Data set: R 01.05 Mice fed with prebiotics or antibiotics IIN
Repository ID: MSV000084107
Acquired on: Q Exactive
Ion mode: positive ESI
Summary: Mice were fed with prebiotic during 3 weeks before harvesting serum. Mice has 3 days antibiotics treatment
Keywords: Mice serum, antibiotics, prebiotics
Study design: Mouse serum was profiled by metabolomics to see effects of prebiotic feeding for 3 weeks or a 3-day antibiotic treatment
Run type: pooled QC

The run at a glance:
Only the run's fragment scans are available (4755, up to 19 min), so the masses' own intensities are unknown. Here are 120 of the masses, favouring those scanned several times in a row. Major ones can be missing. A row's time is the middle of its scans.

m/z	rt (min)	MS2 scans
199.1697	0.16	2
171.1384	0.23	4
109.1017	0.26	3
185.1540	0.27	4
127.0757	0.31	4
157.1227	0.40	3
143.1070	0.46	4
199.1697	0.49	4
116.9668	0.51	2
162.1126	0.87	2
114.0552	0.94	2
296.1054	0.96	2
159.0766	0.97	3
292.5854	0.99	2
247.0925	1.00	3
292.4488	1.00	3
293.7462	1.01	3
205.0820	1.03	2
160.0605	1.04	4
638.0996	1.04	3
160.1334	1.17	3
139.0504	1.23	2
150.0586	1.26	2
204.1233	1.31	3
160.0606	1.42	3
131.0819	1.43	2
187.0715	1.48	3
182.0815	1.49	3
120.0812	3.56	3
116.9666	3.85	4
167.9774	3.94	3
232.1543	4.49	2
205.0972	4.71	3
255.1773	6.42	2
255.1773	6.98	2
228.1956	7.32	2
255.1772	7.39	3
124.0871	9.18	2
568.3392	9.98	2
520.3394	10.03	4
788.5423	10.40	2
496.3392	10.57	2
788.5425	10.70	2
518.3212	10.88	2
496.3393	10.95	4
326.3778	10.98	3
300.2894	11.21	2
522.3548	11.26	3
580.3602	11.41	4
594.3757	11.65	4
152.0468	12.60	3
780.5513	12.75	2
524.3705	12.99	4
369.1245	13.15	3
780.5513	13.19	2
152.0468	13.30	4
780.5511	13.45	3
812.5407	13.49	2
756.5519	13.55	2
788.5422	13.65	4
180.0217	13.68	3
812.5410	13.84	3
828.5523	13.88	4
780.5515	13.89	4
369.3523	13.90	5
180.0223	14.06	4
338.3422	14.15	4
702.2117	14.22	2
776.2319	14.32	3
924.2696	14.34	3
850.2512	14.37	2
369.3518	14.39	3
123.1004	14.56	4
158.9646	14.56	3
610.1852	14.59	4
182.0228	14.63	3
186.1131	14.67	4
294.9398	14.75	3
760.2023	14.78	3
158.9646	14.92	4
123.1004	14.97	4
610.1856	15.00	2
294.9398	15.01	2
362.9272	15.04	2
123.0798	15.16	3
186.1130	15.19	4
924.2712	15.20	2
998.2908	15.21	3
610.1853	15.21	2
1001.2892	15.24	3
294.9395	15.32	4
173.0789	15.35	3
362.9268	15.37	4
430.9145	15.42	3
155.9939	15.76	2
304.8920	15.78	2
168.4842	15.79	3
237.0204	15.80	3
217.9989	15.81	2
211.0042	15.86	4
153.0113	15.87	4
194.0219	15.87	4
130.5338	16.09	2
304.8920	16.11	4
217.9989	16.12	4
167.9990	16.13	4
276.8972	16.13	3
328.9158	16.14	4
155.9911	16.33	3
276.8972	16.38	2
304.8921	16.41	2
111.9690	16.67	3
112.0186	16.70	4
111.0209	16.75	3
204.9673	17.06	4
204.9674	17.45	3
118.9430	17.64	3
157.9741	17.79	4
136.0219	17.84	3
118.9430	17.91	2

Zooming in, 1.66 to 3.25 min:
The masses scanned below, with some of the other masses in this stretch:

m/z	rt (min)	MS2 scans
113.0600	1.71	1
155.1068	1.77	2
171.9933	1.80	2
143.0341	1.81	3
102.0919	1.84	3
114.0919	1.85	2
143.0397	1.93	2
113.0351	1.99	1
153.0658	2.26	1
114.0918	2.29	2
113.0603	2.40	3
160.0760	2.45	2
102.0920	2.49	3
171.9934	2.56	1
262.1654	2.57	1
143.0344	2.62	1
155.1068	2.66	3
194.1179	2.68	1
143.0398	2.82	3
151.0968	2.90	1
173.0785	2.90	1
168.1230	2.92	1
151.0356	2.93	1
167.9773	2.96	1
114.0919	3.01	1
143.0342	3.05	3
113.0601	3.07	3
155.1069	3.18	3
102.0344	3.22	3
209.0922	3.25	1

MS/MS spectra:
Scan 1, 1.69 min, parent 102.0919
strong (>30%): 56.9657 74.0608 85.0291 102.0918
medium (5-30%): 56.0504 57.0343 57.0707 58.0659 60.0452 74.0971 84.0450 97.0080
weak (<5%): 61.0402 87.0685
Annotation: Ion formula probably C5H12NO+.

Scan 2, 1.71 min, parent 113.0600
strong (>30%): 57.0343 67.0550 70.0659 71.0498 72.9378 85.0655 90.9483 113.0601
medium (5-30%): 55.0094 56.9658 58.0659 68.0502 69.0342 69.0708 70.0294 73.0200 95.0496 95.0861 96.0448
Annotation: Precursor loses H2O to 95.0496, CO to 85.0655, C2H2O to 71.0498, CH2O2 to 67.0550. No formula scored well. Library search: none.

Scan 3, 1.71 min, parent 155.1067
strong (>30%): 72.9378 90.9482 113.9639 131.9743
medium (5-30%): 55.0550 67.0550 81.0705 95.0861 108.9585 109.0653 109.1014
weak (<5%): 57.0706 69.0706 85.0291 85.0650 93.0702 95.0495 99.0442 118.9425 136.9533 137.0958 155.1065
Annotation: Likely formula C9H14O2 ([M+H]+, ion C9H15O2+). Much of the strong signal is not assigned to this ion.

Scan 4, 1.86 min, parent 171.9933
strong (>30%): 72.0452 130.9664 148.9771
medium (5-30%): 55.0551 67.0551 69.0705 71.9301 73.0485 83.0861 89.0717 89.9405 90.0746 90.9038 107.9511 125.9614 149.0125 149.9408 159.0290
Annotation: Likely inorganic or metal-containing ion.

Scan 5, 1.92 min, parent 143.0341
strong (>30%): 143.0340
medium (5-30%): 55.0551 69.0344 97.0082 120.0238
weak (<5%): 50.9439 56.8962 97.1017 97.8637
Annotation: Precursor loses C2H2O3 to 69.0344. No formula scored well. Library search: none.

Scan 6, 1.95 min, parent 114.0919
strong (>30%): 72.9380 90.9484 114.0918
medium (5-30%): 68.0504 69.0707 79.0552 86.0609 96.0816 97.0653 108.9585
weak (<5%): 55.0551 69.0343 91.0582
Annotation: Likely formula C6H11NO ([M+H]+, ion C6H12NO+).

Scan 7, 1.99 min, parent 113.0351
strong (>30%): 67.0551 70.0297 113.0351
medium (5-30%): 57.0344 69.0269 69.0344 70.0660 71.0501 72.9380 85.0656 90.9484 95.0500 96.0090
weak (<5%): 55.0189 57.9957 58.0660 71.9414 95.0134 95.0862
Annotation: [M+H]+ of C4H4N2O2, probably Uracil, O=c1cc[nH]c(=O)[nH]1.

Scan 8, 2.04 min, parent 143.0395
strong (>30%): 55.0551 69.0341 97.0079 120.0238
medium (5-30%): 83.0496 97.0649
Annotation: No formula scored well. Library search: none.

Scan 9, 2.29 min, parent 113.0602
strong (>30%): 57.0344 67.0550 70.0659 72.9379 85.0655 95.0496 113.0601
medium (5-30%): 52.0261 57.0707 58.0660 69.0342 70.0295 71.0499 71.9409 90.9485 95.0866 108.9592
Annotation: Precursor loses H2O to 95.0496, CO to 85.0655, C2H2O to 71.0499, CH2O2 to 67.0550. No formula scored well. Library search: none.

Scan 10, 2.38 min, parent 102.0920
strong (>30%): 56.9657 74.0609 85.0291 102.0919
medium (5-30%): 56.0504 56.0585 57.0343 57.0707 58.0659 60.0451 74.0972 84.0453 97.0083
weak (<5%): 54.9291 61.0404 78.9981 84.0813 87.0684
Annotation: Ion formula probably C5H12NO+.

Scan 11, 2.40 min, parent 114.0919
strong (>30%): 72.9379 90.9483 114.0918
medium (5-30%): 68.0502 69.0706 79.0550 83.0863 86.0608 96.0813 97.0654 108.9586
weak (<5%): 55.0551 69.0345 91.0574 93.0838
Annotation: Likely formula C6H11NO ([M+H]+, ion C6H12NO+).

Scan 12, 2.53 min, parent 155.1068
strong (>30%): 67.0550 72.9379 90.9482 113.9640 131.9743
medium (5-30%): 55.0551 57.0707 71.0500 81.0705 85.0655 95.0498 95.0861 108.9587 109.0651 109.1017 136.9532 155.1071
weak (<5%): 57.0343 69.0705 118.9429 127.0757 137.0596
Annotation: Likely formula C9H14O2 ([M+H]+, ion C9H15O2+). Much of the strong signal is not assigned to this ion.

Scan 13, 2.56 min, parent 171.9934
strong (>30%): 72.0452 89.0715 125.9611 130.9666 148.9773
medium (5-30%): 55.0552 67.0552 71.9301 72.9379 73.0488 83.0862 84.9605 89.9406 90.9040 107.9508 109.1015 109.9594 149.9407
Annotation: Likely inorganic or metal-containing ion.

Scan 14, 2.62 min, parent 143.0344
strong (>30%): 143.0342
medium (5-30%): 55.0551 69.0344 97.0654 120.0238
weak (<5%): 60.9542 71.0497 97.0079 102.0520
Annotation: Precursor loses C2H2O3 to 69.0344. No formula scored well. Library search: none.

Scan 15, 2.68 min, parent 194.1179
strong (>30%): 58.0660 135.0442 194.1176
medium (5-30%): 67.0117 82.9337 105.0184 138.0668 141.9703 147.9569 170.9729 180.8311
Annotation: Ion formula probably C11H16NO2+. This spectrum alone may not be enough to confirm it.
Assigned peaks:
58.0660: C3H8N+ (C8H8O2 lost)
135.0442: C8H7O2+ (C3H9N lost)
194.1176: C11H16NO2+ (precursor)
Structure candidates for C11H15NO2 [M+H]+, most likely first:
Butyl 4-aminobenzoate, CCCCOC(=O)c1ccc(N)cc1 0.17
none of these 0.83

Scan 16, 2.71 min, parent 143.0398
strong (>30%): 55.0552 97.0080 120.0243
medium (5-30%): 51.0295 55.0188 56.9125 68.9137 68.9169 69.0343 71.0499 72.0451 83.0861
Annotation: No formula scored well. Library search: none.

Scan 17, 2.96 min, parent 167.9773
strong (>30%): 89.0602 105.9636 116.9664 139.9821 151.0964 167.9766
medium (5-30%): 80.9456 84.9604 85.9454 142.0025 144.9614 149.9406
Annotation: Likely inorganic or metal-containing ion.

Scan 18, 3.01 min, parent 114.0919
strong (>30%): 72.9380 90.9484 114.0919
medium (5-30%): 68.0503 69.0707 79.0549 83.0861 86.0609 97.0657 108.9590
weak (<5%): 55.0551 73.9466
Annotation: Ion formula probably C6H12NO+.

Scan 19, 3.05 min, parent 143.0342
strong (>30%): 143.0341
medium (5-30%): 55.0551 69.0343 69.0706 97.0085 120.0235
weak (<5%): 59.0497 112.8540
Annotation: Precursor loses C2H2O3 to 69.0343. No formula scored well. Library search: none.

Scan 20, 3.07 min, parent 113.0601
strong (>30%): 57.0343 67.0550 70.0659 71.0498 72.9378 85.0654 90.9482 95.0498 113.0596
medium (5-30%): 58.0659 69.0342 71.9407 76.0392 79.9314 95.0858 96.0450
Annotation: Precursor loses H2O to 95.0498, CO to 85.0654, C2H2O to 71.0498, CH2O2 to 67.0550. No formula scored well. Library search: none.

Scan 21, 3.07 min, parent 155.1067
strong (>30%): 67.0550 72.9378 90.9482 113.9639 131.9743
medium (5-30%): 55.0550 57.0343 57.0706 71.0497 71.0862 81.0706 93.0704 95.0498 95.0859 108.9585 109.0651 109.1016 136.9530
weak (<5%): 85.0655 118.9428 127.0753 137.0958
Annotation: Likely formula C9H14O2 ([M+H]+, ion C9H15O2+). Much of the strong signal is not assigned to this ion.

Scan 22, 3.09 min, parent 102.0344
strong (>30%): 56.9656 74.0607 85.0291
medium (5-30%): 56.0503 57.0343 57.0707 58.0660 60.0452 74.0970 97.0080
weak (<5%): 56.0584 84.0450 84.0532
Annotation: No formula scored well. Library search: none.

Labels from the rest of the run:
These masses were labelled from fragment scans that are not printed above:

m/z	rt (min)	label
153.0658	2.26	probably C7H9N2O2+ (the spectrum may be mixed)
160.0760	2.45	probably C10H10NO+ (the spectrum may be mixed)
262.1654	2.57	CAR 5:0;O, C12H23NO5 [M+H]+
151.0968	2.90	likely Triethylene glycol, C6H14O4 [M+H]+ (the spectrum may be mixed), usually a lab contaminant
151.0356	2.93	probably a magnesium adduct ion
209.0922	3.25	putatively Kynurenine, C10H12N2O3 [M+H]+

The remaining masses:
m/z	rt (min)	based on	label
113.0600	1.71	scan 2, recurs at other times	not assigned (perhaps background, or a peak's tail)
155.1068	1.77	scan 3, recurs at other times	probably C9H14O2 [M+H]+ (the spectrum may be mixed) (perhaps background, or a peak's tail)
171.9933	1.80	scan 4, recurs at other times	probably an inorganic or metal-containing ion (perhaps background, or a peak's tail)
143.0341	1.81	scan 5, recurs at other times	not assigned (perhaps background, or a peak's tail)
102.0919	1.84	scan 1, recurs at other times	tentatively C5H12NO+ (perhaps background, or a peak's tail)
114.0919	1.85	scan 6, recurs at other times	probably C6H11NO [M+H]+ (perhaps background, or a peak's tail)
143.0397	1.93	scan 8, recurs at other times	not assigned (perhaps background, or a peak's tail)
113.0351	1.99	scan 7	likely Uracil, C4H4N2O2 [M+H]+
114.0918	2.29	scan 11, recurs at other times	probably C6H11NO [M+H]+ (perhaps background, or a peak's tail)
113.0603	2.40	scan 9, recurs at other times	not assigned (perhaps background, or a peak's tail)
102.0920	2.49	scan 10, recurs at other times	tentatively C5H12NO+ (perhaps background, or a peak's tail)
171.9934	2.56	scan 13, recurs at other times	probably an inorganic or metal-containing ion (perhaps background, or a peak's tail)
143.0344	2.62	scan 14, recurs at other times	not assigned (perhaps background, or a peak's tail)
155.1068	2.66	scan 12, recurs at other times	probably C9H14O2 [M+H]+ (the spectrum may be mixed) (perhaps background, or a peak's tail)
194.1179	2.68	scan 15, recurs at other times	tentatively C11H16NO2+ (perhaps background, or a peak's tail)
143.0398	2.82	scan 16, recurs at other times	not assigned (perhaps background, or a peak's tail)
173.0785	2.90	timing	probably [M+Na]+ of the molecule that gives 151.0968 (likely Triethylene glycol), usually a lab contaminant
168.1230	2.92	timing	probably [M+NH4]+ of the molecule that gives 151.0968 (likely Triethylene glycol), usually a lab contaminant
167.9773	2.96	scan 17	probably an inorganic or metal-containing ion
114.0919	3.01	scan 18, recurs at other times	tentatively C6H12NO+ (perhaps background, or a peak's tail)
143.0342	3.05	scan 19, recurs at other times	not assigned (perhaps background, or a peak's tail)
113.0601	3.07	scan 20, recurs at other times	not assigned (perhaps background, or a peak's tail)
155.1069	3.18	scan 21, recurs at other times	probably C9H14O2 [M+H]+ (the spectrum may be mixed) (perhaps background, or a peak's tail)
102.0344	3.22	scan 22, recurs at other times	not assigned (perhaps background, or a peak's tail)

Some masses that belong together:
- At 2.90 min, 3 masses probably come from one molecule, likely Triethylene glycol (C6H14O4), usually a lab contaminant: 151.0968 [M+H]+, 173.0785 [M+Na]+ and 168.1230 [M+NH4]+.